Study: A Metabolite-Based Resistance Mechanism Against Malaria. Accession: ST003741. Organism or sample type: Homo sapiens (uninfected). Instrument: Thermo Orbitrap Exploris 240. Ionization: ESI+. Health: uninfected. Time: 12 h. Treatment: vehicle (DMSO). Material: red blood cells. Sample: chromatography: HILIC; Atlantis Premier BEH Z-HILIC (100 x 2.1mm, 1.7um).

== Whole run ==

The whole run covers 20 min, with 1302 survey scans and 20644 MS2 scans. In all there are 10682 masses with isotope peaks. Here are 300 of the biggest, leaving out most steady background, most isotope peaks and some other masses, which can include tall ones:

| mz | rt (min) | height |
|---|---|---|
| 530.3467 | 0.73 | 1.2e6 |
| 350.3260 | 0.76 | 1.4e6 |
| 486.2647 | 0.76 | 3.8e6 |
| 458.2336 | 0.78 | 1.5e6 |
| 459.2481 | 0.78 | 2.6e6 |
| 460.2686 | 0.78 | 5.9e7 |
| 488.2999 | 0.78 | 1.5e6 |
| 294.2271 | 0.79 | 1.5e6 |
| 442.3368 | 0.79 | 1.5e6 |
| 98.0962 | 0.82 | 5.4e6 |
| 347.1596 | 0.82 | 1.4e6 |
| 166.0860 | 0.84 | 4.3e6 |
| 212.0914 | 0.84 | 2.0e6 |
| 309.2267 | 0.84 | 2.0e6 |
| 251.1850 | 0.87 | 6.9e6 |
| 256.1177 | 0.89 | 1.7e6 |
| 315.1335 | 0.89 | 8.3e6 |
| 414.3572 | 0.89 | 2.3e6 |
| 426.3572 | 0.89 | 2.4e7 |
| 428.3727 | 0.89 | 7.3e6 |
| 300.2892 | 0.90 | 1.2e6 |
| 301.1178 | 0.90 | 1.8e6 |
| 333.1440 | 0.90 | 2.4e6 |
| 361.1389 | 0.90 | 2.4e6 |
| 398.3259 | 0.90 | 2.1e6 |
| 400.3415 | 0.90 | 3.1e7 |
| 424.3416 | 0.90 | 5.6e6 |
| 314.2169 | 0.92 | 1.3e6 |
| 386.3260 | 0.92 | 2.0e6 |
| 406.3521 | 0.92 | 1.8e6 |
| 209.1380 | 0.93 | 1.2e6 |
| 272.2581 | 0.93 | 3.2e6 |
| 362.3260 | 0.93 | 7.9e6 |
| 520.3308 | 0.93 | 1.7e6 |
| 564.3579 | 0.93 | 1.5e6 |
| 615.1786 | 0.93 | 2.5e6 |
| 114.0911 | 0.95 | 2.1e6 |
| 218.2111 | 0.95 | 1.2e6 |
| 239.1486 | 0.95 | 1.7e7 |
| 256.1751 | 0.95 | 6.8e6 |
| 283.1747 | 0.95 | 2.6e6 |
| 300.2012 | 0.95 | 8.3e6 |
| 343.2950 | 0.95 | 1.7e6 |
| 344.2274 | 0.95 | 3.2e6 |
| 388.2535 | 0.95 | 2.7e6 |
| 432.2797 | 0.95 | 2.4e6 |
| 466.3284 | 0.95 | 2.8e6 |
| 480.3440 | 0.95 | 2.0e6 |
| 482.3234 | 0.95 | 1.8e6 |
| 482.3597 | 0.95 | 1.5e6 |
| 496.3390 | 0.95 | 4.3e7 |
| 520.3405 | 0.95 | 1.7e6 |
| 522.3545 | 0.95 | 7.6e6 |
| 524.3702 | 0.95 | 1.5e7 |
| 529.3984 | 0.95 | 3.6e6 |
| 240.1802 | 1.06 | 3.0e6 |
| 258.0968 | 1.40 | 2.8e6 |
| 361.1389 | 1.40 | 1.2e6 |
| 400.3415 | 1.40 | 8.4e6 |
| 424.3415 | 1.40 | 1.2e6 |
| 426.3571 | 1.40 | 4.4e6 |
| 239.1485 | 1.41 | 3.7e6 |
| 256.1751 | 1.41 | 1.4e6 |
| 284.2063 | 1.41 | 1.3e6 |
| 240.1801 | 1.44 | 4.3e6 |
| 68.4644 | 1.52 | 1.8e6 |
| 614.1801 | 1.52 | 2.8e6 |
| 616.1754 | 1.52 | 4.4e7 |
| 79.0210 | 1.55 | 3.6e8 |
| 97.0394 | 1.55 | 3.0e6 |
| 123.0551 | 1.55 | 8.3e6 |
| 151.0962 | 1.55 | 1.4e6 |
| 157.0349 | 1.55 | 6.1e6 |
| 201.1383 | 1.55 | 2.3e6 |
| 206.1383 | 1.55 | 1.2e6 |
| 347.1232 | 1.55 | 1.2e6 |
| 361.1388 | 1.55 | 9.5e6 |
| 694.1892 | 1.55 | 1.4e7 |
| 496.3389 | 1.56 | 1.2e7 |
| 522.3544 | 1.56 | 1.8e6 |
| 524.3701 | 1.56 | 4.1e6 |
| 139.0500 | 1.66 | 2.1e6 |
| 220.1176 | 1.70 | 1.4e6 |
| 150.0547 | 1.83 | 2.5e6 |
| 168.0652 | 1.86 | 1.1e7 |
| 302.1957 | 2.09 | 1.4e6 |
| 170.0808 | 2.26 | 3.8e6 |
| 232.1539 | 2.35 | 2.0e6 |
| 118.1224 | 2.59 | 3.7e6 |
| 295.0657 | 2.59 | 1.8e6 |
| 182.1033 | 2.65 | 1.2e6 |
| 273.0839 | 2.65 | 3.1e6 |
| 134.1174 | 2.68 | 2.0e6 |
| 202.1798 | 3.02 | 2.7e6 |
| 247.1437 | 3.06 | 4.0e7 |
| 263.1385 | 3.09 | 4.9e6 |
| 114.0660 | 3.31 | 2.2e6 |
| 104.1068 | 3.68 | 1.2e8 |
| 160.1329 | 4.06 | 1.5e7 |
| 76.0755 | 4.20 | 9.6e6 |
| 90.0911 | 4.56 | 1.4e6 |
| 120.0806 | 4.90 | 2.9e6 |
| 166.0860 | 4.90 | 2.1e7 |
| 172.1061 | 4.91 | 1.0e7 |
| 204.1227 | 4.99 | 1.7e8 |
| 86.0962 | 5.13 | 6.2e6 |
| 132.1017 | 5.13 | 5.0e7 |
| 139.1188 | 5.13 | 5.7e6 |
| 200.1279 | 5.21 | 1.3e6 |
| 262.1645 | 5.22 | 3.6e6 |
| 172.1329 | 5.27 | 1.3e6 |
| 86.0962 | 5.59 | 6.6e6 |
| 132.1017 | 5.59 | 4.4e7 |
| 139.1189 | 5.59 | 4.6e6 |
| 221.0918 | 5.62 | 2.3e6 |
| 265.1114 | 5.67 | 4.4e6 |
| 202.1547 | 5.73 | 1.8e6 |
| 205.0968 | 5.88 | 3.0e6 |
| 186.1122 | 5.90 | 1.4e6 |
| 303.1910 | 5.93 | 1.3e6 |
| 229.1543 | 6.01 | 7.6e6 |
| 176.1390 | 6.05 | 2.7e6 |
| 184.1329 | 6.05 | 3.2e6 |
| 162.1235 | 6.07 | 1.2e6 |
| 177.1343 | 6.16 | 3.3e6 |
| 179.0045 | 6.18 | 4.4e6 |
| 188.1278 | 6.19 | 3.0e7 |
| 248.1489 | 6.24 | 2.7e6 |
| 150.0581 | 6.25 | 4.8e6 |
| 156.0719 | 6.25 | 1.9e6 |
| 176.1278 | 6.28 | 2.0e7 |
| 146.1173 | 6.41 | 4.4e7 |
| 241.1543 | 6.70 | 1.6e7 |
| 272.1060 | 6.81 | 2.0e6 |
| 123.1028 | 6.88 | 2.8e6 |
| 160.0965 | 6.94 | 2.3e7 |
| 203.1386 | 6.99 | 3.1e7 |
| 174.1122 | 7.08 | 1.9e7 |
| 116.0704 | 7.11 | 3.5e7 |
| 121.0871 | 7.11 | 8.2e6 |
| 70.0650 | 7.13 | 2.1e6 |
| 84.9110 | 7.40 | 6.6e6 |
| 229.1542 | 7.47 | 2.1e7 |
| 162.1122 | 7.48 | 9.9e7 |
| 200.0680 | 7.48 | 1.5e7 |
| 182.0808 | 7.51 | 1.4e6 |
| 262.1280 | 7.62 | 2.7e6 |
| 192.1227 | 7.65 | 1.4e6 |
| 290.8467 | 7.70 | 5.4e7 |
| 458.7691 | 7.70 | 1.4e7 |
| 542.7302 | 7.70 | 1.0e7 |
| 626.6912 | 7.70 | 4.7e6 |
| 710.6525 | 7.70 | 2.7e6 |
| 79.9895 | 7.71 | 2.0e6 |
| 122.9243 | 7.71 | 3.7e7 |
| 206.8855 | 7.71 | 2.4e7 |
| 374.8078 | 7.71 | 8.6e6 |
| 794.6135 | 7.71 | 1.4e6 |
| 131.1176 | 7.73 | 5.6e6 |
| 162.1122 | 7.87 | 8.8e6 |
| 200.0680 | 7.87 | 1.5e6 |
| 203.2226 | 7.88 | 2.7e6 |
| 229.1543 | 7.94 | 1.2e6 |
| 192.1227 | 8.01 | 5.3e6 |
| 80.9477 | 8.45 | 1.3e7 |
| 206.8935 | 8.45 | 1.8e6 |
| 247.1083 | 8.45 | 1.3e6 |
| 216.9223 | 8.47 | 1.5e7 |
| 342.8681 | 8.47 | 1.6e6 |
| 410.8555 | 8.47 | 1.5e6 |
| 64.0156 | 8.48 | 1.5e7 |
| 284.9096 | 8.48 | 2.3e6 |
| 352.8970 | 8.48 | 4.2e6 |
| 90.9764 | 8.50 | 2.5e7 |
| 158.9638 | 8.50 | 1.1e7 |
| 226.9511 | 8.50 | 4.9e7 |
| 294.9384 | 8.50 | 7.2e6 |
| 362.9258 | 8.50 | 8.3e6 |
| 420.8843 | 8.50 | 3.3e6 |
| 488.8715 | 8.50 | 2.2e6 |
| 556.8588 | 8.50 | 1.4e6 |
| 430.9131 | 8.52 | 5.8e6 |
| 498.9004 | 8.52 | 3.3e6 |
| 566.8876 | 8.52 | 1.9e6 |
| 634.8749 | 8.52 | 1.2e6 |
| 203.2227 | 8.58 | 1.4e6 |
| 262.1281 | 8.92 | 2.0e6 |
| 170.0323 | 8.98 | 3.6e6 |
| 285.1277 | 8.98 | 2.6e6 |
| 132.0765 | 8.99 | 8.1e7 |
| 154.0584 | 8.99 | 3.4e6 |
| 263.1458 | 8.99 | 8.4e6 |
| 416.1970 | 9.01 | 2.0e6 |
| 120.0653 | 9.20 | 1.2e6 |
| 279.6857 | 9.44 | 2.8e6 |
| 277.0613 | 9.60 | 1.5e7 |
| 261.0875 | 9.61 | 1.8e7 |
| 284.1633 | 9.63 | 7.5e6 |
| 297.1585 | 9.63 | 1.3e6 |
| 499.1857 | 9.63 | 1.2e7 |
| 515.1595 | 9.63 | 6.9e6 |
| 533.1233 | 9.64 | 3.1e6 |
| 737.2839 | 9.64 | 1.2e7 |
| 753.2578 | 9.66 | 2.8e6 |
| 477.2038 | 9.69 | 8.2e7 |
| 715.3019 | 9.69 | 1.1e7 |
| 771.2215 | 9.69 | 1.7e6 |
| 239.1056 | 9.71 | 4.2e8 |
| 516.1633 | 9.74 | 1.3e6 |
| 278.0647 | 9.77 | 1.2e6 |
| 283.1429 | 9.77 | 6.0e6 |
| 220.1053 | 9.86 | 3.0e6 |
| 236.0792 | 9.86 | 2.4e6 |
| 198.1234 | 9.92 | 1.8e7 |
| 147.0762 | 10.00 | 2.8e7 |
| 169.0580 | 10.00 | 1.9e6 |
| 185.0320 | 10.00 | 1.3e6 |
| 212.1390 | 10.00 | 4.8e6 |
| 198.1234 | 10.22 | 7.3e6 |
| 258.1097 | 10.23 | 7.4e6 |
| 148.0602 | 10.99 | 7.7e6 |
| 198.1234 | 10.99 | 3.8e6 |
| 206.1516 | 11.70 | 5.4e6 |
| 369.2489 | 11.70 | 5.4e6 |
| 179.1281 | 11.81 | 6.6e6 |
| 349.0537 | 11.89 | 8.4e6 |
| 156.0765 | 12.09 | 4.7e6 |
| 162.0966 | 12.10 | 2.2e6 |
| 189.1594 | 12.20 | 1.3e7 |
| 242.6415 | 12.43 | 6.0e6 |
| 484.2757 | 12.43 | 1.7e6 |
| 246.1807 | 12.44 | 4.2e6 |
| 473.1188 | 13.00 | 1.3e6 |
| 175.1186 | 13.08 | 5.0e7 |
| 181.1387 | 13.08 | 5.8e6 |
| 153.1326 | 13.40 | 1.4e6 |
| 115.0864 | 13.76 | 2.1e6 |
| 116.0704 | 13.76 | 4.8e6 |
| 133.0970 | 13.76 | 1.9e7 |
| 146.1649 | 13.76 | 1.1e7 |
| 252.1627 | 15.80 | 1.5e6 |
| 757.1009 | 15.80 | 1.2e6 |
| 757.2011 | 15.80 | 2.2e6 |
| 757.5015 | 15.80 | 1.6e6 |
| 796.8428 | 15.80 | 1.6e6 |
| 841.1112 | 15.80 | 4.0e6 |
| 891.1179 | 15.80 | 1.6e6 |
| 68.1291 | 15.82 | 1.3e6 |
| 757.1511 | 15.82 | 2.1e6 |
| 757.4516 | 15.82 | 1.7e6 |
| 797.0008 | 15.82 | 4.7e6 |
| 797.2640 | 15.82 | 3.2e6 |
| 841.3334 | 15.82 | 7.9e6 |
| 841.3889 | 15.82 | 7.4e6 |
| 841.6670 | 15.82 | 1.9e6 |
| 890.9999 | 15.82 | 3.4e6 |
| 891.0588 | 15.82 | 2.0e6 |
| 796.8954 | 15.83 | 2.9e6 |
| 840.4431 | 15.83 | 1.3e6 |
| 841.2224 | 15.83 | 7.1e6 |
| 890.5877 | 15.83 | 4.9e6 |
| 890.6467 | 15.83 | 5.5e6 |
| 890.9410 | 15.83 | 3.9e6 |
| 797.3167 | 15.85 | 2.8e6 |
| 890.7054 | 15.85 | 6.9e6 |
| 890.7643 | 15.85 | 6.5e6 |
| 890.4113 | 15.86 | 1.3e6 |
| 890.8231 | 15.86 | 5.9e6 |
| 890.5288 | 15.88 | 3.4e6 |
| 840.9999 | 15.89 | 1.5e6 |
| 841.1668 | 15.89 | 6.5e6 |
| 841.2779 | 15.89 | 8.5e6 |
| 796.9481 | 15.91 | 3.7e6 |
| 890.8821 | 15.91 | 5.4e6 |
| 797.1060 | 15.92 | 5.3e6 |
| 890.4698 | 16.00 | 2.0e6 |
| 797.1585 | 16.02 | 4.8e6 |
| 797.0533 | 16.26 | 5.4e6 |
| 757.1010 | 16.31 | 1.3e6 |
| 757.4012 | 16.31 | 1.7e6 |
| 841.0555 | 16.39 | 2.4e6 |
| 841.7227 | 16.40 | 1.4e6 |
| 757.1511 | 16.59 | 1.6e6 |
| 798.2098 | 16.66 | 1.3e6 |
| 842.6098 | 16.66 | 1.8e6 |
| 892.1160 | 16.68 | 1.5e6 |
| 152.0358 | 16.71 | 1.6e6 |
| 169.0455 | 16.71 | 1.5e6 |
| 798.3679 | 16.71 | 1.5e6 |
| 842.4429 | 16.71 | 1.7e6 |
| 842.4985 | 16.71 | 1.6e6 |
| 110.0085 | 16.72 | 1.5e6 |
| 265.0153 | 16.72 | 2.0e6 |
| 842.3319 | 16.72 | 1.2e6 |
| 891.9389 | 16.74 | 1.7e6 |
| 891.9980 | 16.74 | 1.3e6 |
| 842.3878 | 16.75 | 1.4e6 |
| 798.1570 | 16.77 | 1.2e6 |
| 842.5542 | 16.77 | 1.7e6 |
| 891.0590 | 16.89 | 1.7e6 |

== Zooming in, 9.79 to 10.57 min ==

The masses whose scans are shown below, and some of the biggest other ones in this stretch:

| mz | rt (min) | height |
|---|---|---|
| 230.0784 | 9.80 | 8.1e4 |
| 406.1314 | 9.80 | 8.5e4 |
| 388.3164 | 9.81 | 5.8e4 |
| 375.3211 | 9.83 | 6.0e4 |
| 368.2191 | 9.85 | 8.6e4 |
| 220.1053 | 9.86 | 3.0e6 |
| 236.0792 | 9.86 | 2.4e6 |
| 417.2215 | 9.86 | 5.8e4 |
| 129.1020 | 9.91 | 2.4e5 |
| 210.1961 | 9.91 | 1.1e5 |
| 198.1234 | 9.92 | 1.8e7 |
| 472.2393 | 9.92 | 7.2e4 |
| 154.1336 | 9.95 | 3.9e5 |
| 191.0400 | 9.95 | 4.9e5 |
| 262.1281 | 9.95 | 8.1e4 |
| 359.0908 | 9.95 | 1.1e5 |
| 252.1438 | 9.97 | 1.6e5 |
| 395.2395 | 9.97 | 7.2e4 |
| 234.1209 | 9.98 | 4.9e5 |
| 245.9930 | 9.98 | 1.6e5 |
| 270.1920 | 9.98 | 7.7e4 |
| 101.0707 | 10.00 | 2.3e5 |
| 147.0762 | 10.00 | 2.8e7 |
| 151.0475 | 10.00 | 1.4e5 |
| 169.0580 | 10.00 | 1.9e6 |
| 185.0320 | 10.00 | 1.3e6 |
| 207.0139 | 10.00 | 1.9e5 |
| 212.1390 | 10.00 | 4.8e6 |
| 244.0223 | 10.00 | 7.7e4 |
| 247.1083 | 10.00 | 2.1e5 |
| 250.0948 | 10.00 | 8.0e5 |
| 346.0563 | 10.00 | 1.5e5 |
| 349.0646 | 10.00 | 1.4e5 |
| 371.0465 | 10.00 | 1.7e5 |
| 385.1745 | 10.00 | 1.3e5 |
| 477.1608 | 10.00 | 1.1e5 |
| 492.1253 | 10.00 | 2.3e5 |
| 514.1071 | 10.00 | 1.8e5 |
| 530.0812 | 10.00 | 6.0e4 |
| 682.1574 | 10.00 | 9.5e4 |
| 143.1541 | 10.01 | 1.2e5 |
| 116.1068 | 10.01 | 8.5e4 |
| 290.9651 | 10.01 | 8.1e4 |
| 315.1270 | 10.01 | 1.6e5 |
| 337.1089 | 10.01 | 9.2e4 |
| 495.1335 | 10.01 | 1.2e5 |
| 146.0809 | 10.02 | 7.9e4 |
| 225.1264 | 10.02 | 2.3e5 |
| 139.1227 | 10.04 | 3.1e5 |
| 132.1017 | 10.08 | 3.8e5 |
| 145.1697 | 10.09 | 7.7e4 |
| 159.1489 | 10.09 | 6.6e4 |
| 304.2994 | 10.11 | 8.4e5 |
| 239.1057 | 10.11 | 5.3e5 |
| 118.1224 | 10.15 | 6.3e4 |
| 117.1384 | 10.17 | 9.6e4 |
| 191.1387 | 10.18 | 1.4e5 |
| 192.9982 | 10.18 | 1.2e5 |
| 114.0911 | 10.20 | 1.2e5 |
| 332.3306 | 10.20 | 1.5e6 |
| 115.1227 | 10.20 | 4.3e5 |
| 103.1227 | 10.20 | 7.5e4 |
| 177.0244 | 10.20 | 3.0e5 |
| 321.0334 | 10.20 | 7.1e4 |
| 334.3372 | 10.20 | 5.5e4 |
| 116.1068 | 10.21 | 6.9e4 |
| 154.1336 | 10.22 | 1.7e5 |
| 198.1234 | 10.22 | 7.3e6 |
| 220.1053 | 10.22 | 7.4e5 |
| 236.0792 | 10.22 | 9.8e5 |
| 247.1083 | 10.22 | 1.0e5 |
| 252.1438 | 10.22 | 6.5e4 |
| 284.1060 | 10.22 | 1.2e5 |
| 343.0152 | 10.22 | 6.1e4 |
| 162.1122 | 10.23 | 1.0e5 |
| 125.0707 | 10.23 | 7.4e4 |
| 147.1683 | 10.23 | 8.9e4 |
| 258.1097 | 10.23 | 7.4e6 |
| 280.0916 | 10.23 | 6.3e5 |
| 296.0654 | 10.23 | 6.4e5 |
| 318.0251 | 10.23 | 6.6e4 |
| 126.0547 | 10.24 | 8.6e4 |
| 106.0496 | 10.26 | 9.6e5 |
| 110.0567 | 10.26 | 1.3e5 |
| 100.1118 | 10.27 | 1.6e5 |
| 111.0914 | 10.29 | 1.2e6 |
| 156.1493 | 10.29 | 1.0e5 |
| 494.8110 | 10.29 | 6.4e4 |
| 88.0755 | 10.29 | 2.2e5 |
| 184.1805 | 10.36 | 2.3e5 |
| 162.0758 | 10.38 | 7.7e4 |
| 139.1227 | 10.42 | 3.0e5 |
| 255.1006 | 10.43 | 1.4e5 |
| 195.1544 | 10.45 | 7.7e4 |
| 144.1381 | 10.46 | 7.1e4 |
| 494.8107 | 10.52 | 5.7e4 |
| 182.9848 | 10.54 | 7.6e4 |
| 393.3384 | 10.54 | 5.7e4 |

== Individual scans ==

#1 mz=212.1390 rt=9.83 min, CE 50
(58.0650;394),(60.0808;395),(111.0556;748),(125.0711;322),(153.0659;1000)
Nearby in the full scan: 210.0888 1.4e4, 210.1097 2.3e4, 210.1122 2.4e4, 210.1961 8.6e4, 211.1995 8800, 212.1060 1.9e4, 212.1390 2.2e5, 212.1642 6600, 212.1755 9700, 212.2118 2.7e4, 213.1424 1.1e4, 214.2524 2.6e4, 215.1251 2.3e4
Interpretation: The ion is C10H18N3O2+. Confidence 0.98.
Fragment ions: 58.0650: C3H8N+ (loss of C7H10N2O2); 60.0808: C3H10N+ (loss of C7H8N2O2); 111.0556: C5H7N2O+ (loss of C5H11NO); 125.0711: C6H9N2O+ (loss of C4H9NO); 153.0659: C7H9N2O2+ (loss of C3H9N)

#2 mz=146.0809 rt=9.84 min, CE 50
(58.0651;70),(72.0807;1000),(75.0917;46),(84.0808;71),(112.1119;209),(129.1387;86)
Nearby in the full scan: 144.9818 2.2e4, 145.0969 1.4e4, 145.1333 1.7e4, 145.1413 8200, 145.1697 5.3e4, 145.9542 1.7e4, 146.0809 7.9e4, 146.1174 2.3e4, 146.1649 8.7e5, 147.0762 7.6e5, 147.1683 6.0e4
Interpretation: C6H12NO3+; most likely C6H11NO3 as [M+H]+. No structure assigned. Confidence 0.97. Likely class: Carboxylic acids and derivatives.
Fragment ions: 58.0651: C3H8N+ (loss of C3H4O3); 72.0807: C4H10N+ (loss of C2H2O3); 84.0808: C5H10N+ (loss of CH2O3)

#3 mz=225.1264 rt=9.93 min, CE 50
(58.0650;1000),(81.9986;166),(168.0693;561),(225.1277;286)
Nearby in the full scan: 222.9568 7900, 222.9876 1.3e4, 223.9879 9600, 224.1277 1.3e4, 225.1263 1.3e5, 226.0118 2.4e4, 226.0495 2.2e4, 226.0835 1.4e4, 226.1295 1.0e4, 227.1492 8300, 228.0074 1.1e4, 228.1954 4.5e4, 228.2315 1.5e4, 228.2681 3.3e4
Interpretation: The ion is C8H21N2O3S+. Confidence 1.00. Likely class: Organic sulfonic acids and derivatives.
Fragment ions: 58.0650: C3H8N+ (loss of C5H13NO3S); 168.0693: C5H14NO3S+ (loss of C3H7N); 225.1277: C8H21N2O3S+ precursor

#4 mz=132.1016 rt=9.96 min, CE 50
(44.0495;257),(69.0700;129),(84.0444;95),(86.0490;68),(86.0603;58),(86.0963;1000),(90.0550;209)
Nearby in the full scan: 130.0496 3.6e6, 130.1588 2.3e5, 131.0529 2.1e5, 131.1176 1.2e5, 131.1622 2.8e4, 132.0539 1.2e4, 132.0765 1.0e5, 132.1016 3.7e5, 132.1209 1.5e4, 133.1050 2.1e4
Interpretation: The ion is C6H14NO2+. Confidence 1.00. Likely class: Carboxylic acids and derivatives.
Fragment ions: 44.0495: C2H6N+ (loss of C4H8O2); 69.0700: C5H9+ (loss of CH5NO2); 84.0444: C4H6NO+; 86.0603: C4H8NO+ (loss of C2H6O); 86.0963: C5H12N+ (loss of CH2O2); 90.0550: C3H8NO2+ (loss of C3H6)

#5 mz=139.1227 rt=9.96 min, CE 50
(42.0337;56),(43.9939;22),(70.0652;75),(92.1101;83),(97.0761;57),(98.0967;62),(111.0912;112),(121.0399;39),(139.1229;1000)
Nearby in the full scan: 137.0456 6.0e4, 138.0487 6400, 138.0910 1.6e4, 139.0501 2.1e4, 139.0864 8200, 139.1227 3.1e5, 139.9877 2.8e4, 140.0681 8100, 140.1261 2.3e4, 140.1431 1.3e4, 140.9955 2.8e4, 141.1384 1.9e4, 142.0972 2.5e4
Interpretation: The ion is C8H15N2+. Confidence 1.00.
Fragment ions: 42.0337: C2H4N+ (loss of C6H11N); 70.0652: C4H8N+ (loss of C4H7N); 97.0761: C5H9N2+ (loss of C3H6); 98.0967: C6H12N+ (loss of C2H3N); 111.0912: C6H11N2+ (loss of C2H4); 139.1229: C8H15N2+ precursor

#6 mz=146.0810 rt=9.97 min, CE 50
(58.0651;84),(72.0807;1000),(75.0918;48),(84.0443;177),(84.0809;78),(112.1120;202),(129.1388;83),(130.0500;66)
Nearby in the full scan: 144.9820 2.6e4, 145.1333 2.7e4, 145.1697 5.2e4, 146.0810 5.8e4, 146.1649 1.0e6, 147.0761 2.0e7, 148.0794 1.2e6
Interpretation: Precursor loses C2H2O3 to 72.0807. Low-mass fragments fit 130.0500 C5H8NO3+, 84.0809 C5H10N+, 84.0443 C4H6NO+, 72.0807 C4H10N+, 58.0651 C3H8N+. The spectrum may be mixed.

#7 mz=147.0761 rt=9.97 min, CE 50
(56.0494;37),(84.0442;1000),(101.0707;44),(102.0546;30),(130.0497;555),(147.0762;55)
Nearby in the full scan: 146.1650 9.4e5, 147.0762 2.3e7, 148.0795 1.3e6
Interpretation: Neutral formula C5H10N2O3 ([M+H]+); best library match Glutamine, SMILES N=C(O)CCC(N)C(=O)O. Belongs to Organic acids and derivatives / Carboxylic acids and derivatives.
Fragment ions: 56.0494: C3H6N+ (loss of C2H5NO3); 84.0442: C4H6NO+ (loss of CH5NO2); 101.0707: C4H9N2O+ (loss of CH2O2); 102.0546: C4H8NO2+ (loss of CH3NO); 130.0497: C5H8NO3+ (loss of NH3); 147.0762: C5H11N2O3+ precursor

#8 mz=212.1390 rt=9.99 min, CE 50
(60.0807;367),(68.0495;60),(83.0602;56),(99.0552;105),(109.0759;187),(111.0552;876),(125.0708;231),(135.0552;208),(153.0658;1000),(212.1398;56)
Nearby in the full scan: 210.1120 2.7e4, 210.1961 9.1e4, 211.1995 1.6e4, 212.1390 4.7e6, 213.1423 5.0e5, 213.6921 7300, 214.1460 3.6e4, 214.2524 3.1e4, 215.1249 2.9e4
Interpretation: The ion is C10H18N3O2+. Confidence 1.00.
Fragment ions: 60.0807: C3H10N+ (loss of C7H8N2O2); 68.0495: C4H6N+ (loss of C6H12N2O2); 83.0602: C4H7N2+ (loss of C6H11NO2); 99.0552: C4H7N2O+ (loss of C6H11NO); 109.0759: C6H9N2+ (loss of C4H9NO2); 111.0552: C5H7N2O+ (loss of C5H11NO); 125.0708: C6H9N2O+ (loss of C4H9NO); 135.0552: C7H7N2O+; 153.0658: C7H9N2O2+ (loss of C3H9N); 212.1398: C10H18N3O2+ precursor

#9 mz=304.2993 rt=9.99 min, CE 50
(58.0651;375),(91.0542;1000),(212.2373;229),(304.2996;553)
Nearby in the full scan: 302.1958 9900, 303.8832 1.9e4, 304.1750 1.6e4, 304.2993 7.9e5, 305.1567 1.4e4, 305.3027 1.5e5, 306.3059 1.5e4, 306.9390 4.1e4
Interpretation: Benzododecinium, CCCCCCCCCCCC[N+](C)(C)Cc1ccccc1 or a close isomer (C21H38N, [M]+). Confidence 0.97. Likely class: Benzene and substituted derivatives.
Fragment ions: 58.0651: C3H8N+; 91.0542: C7H7+; 212.2373: C14H30N+ (loss of C7H8); 304.2996: C21H38N+ precursor

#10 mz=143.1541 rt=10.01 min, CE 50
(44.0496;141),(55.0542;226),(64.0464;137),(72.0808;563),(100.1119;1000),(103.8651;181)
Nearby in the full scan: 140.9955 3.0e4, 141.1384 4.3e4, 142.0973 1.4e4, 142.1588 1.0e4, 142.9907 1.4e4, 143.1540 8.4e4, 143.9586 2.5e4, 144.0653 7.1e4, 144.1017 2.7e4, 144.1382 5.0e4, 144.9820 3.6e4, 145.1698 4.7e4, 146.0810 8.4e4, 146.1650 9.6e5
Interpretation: The ion is C8H19N2+. Confidence 1.00.
Fragment ions: 44.0496: C2H6N+ (loss of C6H13N); 55.0542: C4H7+ (loss of C4H12N2); 72.0808: C4H10N+ (loss of C4H9N); 100.1119: C6H14N+ (loss of C2H5N)

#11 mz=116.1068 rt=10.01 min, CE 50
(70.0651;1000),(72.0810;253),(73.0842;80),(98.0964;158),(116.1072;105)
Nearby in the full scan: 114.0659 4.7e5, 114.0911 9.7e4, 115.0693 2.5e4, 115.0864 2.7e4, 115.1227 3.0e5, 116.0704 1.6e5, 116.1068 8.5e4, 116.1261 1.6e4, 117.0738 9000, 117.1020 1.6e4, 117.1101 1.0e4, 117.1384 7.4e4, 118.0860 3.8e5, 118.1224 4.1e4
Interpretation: The ion is C6H14NO+. Confidence 1.00.
Fragment ions: 70.0651: C4H8N+ (loss of C2H6O); 72.0810: C4H10N+ (loss of C2H4O); 98.0964: C6H12N+ (loss of H2O); 116.1072: C6H14NO+ precursor

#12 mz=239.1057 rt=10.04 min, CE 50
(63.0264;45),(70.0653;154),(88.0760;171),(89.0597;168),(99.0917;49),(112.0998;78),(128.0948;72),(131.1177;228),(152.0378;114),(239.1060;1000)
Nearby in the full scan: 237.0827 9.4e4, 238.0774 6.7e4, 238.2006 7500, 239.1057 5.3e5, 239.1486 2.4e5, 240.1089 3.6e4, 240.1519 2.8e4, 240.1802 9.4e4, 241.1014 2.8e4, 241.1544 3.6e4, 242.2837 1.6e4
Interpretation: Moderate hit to 4-(2-Hydroxyethyl)-1-piperazineethanesulfonic acid, O=S(=O)([O-])CCN1CC[NH+](CCO)CC1; C8H18N2O4S as [M+H]+. The formula is firmer than the structure. Belongs to Diazinanes.
Fragment ions: 70.0653: C4H8N+ (loss of C4H11NO4S); 88.0760: C4H10NO+ (loss of C4H9NO3S); 99.0917: C5H11N2+ (loss of C3H8O4S); 131.1177: C6H15N2O+ (loss of C2H4O3S); 152.0378: C4H10NO3S+ (loss of C4H9NO); 239.1060: C8H19N2O4S+ precursor

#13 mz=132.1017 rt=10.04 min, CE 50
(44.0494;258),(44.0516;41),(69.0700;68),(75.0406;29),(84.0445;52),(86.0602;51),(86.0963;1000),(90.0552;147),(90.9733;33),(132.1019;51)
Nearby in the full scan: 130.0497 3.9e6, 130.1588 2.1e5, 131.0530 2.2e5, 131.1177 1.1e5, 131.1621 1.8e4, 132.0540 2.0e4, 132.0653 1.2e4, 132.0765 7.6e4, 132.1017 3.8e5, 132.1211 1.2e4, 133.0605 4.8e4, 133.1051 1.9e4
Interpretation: The ion is C6H14NO2+. Confidence 1.00. Likely class: Carboxylic acids and derivatives.
Fragment ions: 44.0494: C2H6N+ (loss of C4H8O2); 69.0700: C5H9+ (loss of CH5NO2); 84.0445: C4H6NO+; 86.0602: C4H8NO+ (loss of C2H6O); 86.0963: C5H12N+ (loss of CH2O2); 90.0552: C3H8NO2+ (loss of C3H6); 132.1019: C6H14NO2+ precursor

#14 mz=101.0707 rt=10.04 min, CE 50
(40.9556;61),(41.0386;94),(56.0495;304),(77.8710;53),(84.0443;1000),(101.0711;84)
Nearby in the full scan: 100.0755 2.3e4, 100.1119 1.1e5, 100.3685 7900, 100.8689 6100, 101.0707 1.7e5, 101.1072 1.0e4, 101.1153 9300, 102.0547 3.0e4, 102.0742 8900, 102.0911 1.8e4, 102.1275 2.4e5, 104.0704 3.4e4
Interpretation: The ion is C4H9N2O+. Confidence 1.00.
Fragment ions: 41.0386: C3H5+ (loss of CH4N2O); 56.0495: C3H6N+ (loss of CH3NO); 84.0443: C4H6NO+ (loss of NH3); 101.0711: C4H9N2O+ precursor

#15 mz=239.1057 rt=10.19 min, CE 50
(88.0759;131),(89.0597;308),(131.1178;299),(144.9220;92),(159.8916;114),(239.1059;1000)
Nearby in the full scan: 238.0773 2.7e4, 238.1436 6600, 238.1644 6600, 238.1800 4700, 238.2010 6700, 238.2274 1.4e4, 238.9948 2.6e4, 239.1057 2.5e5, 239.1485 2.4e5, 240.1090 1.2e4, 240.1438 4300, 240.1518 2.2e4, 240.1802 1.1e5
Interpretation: C8H18N2O4S, seen as [M+H]+; assigned to 4-(2-Hydroxyethyl)-1-piperazineethanesulfonic acid, O=S(=O)(O)CCN1CCN(CCO)CC1. Confidence 0.96.
Candidates for C8H18N2O4S [M+H]+, with the chance of each: 4-(2-Hydroxyethyl)-1-piperazineethanesulfonic acid, O=S(=O)(O)CCN1CCN(CCO)CC1: 0.96; other: 0.04
Fragment ions: 88.0759: C4H10NO+ (loss of C4H9NO3S); 89.0597: C4H9O2+ (loss of C4H10N2O2S); 131.1178: C6H15N2O+ (*N1CCN(CCO)CC1); 239.1059: C8H19N2O4S+ precursor

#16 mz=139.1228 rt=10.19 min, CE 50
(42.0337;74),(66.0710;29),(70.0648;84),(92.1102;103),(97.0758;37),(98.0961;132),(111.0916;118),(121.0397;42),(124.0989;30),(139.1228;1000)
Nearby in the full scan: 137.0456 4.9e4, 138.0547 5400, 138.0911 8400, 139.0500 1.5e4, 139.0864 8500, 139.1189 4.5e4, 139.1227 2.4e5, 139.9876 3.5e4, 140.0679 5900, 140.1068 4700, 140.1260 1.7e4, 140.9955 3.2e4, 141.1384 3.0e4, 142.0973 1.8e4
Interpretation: The ion is C8H15N2+. Confidence 1.00.
Fragment ions: 42.0337: C2H4N+ (loss of C6H11N); 70.0648: C4H8N+ (loss of C4H7N); 97.0758: C5H9N2+ (loss of C3H6); 98.0961: C6H12N+ (loss of C2H3N); 111.0916: C6H11N2+ (loss of C2H4); 139.1228: C8H15N2+ precursor

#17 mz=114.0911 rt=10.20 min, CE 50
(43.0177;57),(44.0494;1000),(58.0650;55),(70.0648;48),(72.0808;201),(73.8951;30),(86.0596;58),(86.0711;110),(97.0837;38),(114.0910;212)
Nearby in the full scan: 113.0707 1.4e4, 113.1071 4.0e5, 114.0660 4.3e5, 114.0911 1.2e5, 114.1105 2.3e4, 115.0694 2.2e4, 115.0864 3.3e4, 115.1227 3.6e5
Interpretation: The ion is C6H12NO+. Confidence 0.97.
Fragment ions: 43.0177: C2H3O+ (loss of C4H9N); 44.0494: C2H6N+ (loss of C4H6O); 58.0650: C3H8N+ (loss of C3H4O); 70.0648: C4H8N+ (loss of C2H4O); 72.0808: C4H10N+ (loss of C2H2O); 86.0596: C4H8NO+ (loss of C2H4); 114.0910: C6H12NO+ precursor

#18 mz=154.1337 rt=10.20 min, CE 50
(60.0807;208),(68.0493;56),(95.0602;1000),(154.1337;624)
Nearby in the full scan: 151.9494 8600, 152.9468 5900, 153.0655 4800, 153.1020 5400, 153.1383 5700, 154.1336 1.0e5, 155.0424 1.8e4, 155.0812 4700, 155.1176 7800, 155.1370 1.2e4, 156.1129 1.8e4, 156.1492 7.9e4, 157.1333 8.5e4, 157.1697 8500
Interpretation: The ion is C8H16N3+. May be an in-source fragment. Confidence 1.00.
Fragment ions: 60.0807: C3H10N+ (loss of C5H6N2); 68.0493: C4H6N+ (loss of C4H10N2); 95.0602: C5H7N2+ (loss of C3H9N); 154.1337: C8H16N3+ precursor

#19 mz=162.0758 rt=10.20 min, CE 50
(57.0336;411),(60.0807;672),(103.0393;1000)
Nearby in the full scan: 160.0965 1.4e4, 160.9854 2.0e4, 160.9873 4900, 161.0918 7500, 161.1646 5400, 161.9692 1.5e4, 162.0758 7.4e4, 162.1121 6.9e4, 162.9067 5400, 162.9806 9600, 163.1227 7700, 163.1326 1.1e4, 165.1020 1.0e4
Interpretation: The ion is C6H12NO4+. Confidence 1.00.
Fragment ions: 57.0336: C3H5O+ (loss of C3H7NO3); 60.0807: C3H10N+ (loss of C3H2O4); 103.0393: C4H7O3+ (loss of C2H5NO)

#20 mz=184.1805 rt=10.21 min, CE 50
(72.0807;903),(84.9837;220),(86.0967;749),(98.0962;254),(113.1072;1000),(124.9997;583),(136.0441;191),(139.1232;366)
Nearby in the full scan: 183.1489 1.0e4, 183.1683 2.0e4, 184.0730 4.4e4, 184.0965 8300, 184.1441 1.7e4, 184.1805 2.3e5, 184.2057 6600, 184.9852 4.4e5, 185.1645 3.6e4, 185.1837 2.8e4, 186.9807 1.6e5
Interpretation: The ion is C10H22N3+. Confidence 0.99.
Fragment ions: 72.0807: C4H10N+ (loss of C6H12N2); 86.0967: C5H12N+ (loss of C5H10N2); 98.0962: C6H12N+ (loss of C4H10N2); 113.1072: C6H13N2+ (loss of C4H9N); 139.1232: C8H15N2+ (loss of C2H7N)

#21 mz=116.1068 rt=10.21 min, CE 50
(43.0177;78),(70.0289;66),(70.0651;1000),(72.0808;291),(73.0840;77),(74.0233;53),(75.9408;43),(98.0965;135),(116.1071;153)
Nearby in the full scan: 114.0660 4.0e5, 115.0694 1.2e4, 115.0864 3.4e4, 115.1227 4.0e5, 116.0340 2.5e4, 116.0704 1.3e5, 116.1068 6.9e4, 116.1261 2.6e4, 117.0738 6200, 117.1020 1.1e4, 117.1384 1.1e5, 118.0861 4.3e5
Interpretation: The ion is C6H14NO+. Confidence 1.00.
Fragment ions: 43.0177: C2H3O+ (loss of C4H11N); 70.0651: C4H8N+ (loss of C2H6O); 72.0808: C4H10N+ (loss of C2H4O); 98.0965: C6H12N+ (loss of H2O); 116.1071: C6H14NO+ precursor

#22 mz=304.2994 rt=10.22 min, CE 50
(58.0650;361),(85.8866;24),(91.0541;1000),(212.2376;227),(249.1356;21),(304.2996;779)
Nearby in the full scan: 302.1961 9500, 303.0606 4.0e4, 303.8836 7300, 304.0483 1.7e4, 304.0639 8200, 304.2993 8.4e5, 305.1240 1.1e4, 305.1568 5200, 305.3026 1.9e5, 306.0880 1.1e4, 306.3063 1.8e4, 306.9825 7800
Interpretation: The ion is C21H38N+. Confidence 1.00. Likely class: Benzene and substituted derivatives.
Fragment ions: 58.0650: C3H8N+; 91.0541: C7H7+; 212.2376: C14H30N+ (loss of C7H8); 304.2996: C21H38N+ precursor

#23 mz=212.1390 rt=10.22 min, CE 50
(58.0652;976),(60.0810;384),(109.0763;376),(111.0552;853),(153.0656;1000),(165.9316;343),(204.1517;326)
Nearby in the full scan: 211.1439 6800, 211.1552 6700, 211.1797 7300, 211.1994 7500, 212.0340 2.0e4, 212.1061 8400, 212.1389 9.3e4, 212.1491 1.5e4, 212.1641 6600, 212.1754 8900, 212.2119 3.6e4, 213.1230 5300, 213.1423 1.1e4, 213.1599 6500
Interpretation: The ion is C10H18N3O2+. Confidence 0.98.
Fragment ions: 58.0652: C3H8N+ (loss of C7H10N2O2); 60.0810: C3H10N+ (loss of C7H8N2O2); 109.0763: C6H9N2+ (loss of C4H9NO2); 111.0552: C5H7N2O+ (loss of C5H11NO); 153.0656: C7H9N2O2+ (loss of C3H9N)

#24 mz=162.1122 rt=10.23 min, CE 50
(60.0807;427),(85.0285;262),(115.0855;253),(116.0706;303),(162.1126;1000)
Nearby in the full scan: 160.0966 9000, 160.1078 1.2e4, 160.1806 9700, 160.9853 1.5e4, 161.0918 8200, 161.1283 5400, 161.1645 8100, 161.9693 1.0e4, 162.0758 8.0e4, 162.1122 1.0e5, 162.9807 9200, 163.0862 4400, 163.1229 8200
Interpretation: The ion is C7H16NO3+. Confidence 1.00.
Fragment ions: 60.0807: C3H10N+ (loss of C4H6O3); 85.0285: C4H5O2+; 116.0706: C5H10NO2+ (loss of C2H6O); 162.1126: C7H16NO3+ precursor

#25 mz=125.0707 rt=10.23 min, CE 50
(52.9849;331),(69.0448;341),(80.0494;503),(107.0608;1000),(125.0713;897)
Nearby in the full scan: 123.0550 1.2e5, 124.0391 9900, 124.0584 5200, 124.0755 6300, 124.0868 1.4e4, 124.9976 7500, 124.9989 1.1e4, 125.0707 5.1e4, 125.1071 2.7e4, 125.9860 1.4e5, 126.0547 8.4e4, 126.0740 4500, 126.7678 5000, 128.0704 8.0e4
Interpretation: C6H9N2O+; most likely C6H8N2O as [M+H]+. No structure assigned. Confidence 0.91.
Candidates for C6H8N2O [M+H]+, with the chance of each: 2,4-diaminophenol, Nc1ccc(O)c(N)c1: 0.35; other: 0.65
Fragment ions: 69.0448: C3H5N2+ (loss of C3H4O); 80.0494: C5H6N+ (loss of CH3NO); 107.0608: C6H7N2+ (loss of H2O); 125.0713: C6H9N2O+ precursor

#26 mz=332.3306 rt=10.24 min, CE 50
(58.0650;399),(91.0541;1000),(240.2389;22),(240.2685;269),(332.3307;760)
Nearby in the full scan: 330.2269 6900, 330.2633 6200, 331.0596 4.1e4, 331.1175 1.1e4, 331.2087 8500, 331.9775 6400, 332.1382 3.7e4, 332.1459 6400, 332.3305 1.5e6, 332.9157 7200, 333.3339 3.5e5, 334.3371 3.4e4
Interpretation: The ion is C23H42N+. Confidence 1.00. Likely class: Benzene and substituted derivatives.
Fragment ions: 58.0650: C3H8N+; 91.0541: C7H7+; 240.2685: C16H34N+ (loss of C7H8); 332.3307: C23H42N+ precursor

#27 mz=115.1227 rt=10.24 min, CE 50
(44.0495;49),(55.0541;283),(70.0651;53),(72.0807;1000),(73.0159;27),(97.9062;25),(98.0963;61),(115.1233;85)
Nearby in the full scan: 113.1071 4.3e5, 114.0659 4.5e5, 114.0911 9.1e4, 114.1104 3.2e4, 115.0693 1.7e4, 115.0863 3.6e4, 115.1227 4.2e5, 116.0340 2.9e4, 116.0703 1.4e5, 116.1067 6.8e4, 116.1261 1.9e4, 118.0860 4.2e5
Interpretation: The ion is C6H15N2+. Confidence 1.00.
Fragment ions: 44.0495: C2H6N+ (loss of C4H9N); 55.0541: C4H7+ (loss of C2H8N2); 70.0651: C4H8N+ (loss of C2H7N); 72.0807: C4H10N+ (loss of C2H5N); 98.0963: C6H12N+ (loss of NH3); 115.1233: C6H15N2+ precursor

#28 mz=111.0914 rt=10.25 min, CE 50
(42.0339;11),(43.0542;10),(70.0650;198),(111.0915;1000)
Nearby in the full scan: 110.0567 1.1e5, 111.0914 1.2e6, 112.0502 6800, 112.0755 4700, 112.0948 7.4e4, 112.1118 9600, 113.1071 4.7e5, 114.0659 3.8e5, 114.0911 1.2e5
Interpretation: The ion is C6H11N2+. Confidence 0.99.
Fragment ions: 42.0339: C2H4N+ (loss of C4H7N); 43.0542: C3H7+ (loss of C3H4N2); 70.0650: C4H8N+ (loss of C2H3N); 111.0915: C6H11N2+ precursor

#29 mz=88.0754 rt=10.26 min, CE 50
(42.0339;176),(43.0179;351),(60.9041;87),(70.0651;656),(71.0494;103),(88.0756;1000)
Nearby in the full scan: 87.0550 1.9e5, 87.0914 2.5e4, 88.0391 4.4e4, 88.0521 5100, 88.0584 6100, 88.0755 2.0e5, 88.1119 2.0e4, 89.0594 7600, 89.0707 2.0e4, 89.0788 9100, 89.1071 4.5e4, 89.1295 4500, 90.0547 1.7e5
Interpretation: The ion is C4H10NO+. Confidence 1.00.
Fragment ions: 42.0339: C2H4N+ (loss of C2H6O); 43.0179: C2H3O+ (loss of C2H7N); 70.0651: C4H8N+ (loss of H2O); 71.0494: C4H7O+ (loss of NH3); 88.0756: C4H10NO+ precursor

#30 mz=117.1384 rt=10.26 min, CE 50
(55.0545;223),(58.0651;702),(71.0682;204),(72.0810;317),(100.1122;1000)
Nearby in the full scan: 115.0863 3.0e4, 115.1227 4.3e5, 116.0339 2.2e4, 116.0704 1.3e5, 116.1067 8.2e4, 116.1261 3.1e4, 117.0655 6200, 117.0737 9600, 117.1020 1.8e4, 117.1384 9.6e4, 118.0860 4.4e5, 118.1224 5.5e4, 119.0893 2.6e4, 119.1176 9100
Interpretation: C6H17N2+; most likely C6H16N2 as [M+H]+. No structure assigned. Confidence 0.96. Likely class: Organonitrogen compounds.
Fragment ions: 55.0545: C4H7+; 58.0651: C3H8N+ (loss of C3H9N); 72.0810: C4H10N+ (loss of C2H7N); 100.1122: C6H14N+ (loss of NH3)

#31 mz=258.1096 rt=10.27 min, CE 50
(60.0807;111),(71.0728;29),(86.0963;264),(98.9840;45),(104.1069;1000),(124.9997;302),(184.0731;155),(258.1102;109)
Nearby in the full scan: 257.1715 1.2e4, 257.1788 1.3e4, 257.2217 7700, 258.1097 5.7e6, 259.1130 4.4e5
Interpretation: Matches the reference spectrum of Glycero-3-phosphocholine. Formula C8H20NO6P, ion [M+H]+, structure C[N+](C)(C)CCOP(=O)([O-])OCC(O)CO. Isomers are not excluded. Compound class: Glycerophospholipids.
Fragment ions: 60.0807: C3H10N+ (loss of C5H11O6P); 86.0963: C5H12N+ (loss of C3H9O6P); 98.9840: H4O4P+ (loss of C8H17NO2); 104.1069: C5H14NO+ (loss of C3H7O5P); 124.9997: C2H6O4P+ (loss of C6H15NO2); 184.0731: C5H15NO4P+ (loss of C3H6O2); 258.1102: C8H21NO6P+ precursor

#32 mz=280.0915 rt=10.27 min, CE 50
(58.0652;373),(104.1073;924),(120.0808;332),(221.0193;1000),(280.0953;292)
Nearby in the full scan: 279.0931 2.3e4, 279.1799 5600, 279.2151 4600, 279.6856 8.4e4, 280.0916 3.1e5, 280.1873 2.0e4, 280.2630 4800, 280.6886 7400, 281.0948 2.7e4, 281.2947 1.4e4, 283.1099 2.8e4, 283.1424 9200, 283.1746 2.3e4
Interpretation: Appears at about the same time as scan 31, and the two masses fit one molecule, C8H20NO6P, as [M+H]+ there and [M+Na]+ here. Tentatively Glycero-3-phosphocholine, C[N+](C)(C)CCOP(=O)([O-])OCC(O)CO (C8H20NO6P, [M+Na]+). Confidence 0.67.
Candidates for C8H20NO6P [M+Na]+, with the chance of each: Glycero-3-phosphocholine, C[N+](C)(C)CCOP(=O)([O-])OCC(O)CO: 0.67; beta-glycerylphosphocholine, C[N+](C)(C)CCOP(=O)([O-])OC(CO)CO: 0.11; other: 0.22
Fragment ions: 58.0652: C3H8N+; 104.1073: C5H14NO+ (loss of C3H6NaO5P); 120.0808: C8H10N+; 221.0193: C5H11NaO6P+ (loss of C3H9N)

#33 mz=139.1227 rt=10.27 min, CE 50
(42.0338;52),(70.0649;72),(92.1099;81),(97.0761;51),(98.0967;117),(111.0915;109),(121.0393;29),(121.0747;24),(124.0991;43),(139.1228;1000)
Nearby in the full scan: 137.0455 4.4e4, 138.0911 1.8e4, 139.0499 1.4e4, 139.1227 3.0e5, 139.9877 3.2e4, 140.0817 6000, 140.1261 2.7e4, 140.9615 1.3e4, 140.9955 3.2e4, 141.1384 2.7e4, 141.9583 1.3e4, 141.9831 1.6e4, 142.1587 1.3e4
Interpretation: The ion is C8H15N2+. Confidence 1.00.
Fragment ions: 42.0338: C2H4N+ (loss of C6H11N); 70.0649: C4H8N+ (loss of C4H7N); 97.0761: C5H9N2+ (loss of C3H6); 98.0967: C6H12N+ (loss of C2H3N); 111.0915: C6H11N2+ (loss of C2H4); 139.1228: C8H15N2+ precursor

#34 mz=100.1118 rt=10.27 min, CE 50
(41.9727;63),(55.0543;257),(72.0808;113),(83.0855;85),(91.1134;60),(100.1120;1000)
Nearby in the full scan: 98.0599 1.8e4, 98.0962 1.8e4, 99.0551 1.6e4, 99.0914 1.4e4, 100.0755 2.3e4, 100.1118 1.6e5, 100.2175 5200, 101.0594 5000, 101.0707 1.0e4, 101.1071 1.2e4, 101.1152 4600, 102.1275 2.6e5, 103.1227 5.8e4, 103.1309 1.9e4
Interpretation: The ion is C6H14N+. Confidence 1.00. Likely class: Organonitrogen compounds.
Fragment ions: 55.0543: C4H7+ (loss of C2H7N); 72.0808: C4H10N+ (loss of C2H4); 83.0855: C6H11+ (loss of NH3); 100.1120: C6H14N+ precursor

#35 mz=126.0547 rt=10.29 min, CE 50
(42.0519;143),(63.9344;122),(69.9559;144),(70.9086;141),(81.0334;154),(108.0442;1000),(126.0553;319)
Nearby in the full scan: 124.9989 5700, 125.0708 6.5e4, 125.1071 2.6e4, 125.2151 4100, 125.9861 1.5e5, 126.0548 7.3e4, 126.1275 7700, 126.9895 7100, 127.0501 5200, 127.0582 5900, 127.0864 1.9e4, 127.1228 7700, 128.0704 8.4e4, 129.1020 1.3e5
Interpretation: The ion is C6H8NO2+. Confidence 0.96.
Candidates for C6H7NO2 [M+H]+, with the chance of each: 6-(hydroxymethyl)pyridin-3-ol, OCc1ccc(O)cn1: 0.12; other: 0.88
Fragment ions: 81.0334: C5H5O+ (loss of CH3NO); 108.0442: C6H6NO+ (loss of H2O); 126.0553: C6H8NO2+ precursor

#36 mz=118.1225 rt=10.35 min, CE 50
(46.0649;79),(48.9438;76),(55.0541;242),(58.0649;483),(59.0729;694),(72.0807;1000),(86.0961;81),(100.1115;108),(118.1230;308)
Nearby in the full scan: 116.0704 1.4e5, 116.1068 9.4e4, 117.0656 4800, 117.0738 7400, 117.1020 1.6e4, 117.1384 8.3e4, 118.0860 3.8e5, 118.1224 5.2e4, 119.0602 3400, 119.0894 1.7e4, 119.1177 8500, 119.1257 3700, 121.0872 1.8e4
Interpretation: The ion is C6H16NO+. Confidence 1.00. Likely class: Organonitrogen compounds.
Candidates for C6H16NO [M]+, with the chance of each: 2-methylcholine, CC(O)C[N+](C)(C)C: 0.10; other: 0.90
Fragment ions: 46.0649: C2H8N+ (loss of C4H8O); 55.0541: C4H7+; 58.0649: C3H8N+ (loss of C3H8O); 72.0807: C4H10N+ (loss of C2H6O); 86.0961: C5H12N+ (loss of CH4O); 100.1115: C6H14N+ (loss of H2O); 118.1230: C6H16NO+ precursor

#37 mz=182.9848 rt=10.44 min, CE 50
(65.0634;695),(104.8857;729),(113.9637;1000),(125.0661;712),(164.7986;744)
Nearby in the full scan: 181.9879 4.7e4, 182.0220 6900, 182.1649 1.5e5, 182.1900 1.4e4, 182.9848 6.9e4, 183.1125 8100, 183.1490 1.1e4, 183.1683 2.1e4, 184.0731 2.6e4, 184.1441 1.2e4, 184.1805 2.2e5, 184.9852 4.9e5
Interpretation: Reads as inorganic or metal-containing ion. Confidence 0.65.

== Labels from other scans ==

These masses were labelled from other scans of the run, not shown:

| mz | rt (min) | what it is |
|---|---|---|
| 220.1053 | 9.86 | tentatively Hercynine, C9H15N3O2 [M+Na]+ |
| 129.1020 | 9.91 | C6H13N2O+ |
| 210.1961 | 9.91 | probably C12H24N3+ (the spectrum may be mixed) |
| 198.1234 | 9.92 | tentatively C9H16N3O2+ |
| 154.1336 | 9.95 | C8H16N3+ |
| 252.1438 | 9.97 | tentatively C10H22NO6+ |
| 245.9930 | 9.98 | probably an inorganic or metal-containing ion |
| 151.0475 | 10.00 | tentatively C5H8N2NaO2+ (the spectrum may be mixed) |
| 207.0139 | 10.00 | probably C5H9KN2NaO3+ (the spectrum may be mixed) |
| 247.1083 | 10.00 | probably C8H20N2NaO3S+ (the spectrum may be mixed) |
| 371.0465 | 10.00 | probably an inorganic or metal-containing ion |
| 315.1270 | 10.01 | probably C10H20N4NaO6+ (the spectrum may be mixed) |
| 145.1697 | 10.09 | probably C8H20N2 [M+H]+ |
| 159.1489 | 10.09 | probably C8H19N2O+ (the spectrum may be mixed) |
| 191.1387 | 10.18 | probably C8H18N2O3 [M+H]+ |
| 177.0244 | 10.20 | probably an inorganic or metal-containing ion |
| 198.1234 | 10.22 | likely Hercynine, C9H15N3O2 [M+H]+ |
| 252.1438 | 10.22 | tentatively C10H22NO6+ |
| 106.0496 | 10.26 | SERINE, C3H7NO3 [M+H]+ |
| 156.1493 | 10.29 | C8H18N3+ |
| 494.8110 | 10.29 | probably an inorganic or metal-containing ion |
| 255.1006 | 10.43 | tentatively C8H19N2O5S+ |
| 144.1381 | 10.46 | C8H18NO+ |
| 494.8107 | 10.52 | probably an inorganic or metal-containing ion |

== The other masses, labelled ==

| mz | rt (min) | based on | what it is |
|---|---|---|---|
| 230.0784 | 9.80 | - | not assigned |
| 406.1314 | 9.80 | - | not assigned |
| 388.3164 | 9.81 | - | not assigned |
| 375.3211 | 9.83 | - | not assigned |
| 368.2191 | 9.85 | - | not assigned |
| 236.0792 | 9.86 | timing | probably [M+K]+ of the molecule that gives 220.1053 (tentatively Hercynine) |
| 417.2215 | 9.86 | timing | probably [2M+Na]+ of the molecule that gives 220.1053 (tentatively Hercynine) |
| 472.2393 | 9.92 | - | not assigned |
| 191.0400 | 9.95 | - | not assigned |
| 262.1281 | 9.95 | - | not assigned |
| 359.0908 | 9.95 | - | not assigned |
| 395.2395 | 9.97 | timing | probably [2M+H]+ of the molecule that gives 198.1234 (tentatively C9H15N3O2) |
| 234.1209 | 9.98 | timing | probably [M+Na]+ of the molecule that gives 212.1390 (C10H17N3O2) |
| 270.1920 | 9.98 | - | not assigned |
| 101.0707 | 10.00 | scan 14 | C4H9N2O+ |
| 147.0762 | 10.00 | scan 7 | putatively Glutamine, C5H10N2O3 [M+H]+ |
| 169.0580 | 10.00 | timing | probably [M+Na]+ of the molecule that gives 147.0762 (putatively Glutamine) |
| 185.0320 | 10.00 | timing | probably [M+K]+ of the molecule that gives 147.0762 (putatively Glutamine) |
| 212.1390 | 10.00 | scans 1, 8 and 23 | C10H18N3O2+, which with 234.1209 and 250.0948 fits [M+H]+ of C10H17N3O2 |
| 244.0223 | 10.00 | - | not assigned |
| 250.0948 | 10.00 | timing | probably [M+K]+ of the molecule that gives 212.1390 (C10H17N3O2) |
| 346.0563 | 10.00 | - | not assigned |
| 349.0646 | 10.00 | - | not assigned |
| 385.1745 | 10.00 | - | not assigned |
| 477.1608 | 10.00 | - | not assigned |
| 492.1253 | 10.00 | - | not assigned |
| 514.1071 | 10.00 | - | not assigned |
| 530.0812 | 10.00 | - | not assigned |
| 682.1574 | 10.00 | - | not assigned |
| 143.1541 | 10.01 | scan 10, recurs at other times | C8H19N2+ (perhaps background, or a peak's tail) |
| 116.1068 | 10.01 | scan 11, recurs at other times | C6H14NO+ (perhaps background, or a peak's tail) |
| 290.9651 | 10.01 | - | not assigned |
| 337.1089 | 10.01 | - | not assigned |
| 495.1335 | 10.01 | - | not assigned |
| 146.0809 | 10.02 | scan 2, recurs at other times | probably C6H11NO3 [M+H]+ (perhaps background, or a peak's tail) |
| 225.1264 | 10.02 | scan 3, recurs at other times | C8H21N2O3S+ (perhaps background, or a peak's tail) |
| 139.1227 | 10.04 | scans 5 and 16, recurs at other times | C8H15N2+ (perhaps background, or a peak's tail) |
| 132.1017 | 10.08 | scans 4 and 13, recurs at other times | C6H14NO2+ (perhaps background, or a peak's tail) |
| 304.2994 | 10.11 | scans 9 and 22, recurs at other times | Benzododecinium or an isomer, C21H38N [M]+, usually a lab contaminant (perhaps background, or a peak's tail) |
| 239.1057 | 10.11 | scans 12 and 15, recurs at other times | 4-(2-Hydroxyethyl)-1-piperazineethanesulfonic acid, C8H18N2O4S [M+H]+, usually a lab contaminant (perhaps background, or a peak's tail) |
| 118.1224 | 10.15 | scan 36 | C6H16NO+ |
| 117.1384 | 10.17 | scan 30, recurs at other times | probably C6H16N2 [M+H]+ (perhaps background, or a peak's tail) |
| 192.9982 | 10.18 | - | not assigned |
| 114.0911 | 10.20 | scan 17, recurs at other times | C6H12NO+ (perhaps background, or a peak's tail) |
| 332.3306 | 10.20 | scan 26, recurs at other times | C23H42N+ (perhaps background, or a peak's tail) |
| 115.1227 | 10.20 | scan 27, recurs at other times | C6H15N2+ (perhaps background, or a peak's tail) |
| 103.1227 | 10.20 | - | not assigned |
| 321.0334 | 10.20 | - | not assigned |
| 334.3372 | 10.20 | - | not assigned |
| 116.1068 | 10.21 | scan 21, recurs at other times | C6H14NO+ (perhaps background, or a peak's tail) |
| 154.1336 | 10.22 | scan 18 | C8H16N3+ |
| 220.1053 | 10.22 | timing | probably [M+Na]+ of the molecule that gives 198.1234 (likely Hercynine) |
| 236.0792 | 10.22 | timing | probably [M+K]+ of the molecule that gives 198.1234 (likely Hercynine) |
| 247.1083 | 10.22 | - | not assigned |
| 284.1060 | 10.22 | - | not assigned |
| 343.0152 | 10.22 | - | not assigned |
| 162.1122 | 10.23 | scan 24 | C7H16NO3+ |
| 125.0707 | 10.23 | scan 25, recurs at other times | probably C6H8N2O [M+H]+ (perhaps background, or a peak's tail) |
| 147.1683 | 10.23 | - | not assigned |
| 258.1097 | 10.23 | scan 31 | putatively Glycero-3-phosphocholine, C8H20NO6P [M+H]+ |
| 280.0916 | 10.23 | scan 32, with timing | probably [M+Na]+ of the molecule that gives 258.1097 (putatively Glycero-3-phosphocholine) |
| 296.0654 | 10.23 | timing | probably [M+K]+ of the molecule that gives 258.1097 (putatively Glycero-3-phosphocholine) |
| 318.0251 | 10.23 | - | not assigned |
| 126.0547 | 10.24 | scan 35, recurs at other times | C6H8NO2+ (perhaps background, or a peak's tail) |
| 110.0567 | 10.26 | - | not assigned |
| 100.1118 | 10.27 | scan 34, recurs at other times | C6H14N+ (perhaps background, or a peak's tail) |
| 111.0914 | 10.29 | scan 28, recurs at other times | C6H11N2+ (perhaps background, or a peak's tail) |
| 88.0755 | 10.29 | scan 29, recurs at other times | C4H10NO+ (perhaps background, or a peak's tail) |
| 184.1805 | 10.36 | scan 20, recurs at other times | C10H22N3+ (perhaps background, or a peak's tail) |
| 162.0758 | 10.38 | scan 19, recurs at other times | C6H12NO4+ (perhaps background, or a peak's tail) |
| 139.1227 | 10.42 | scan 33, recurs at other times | C8H15N2+ (perhaps background, or a peak's tail) |
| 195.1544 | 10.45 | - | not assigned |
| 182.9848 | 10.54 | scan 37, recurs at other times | probably an inorganic or metal-containing ion (perhaps background, or a peak's tail) |
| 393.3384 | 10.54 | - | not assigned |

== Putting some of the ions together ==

- At 9.86 min, 3 masses probably come from one molecule, tentatively Hercynine (C9H15N3O2): 220.1053 [M+Na]+, 236.0792 [M+K]+ and 417.2215 [2M+Na]+.
- At 9.92 min, 2 masses probably come from one molecule, C9H15N3O2: 198.1234 [M+H]+ and 395.2395 [2M+H]+.
- At 10.00 min, 3 masses probably come from one molecule, putatively Glutamine (C5H10N2O3): 147.0762 [M+H]+, 169.0580 [M+Na]+ and 185.0320 [M+K]+.
- At 10.00 min, 3 masses probably come from one molecule, C10H17N3O2: 212.1390 [M+H]+, 234.1209 [M+Na]+ and 250.0948 [M+K]+.
- At 10.22 min, 3 masses probably come from one molecule, likely Hercynine (C9H15N3O2): 198.1234 [M+H]+, 220.1053 [M+Na]+ and 236.0792 [M+K]+.
- At 10.23 min, 3 masses probably come from one molecule, putatively Glycero-3-phosphocholine (C8H20NO6P): 258.1097 [M+H]+, 280.0916 [M+Na]+ and 296.0654 [M+K]+.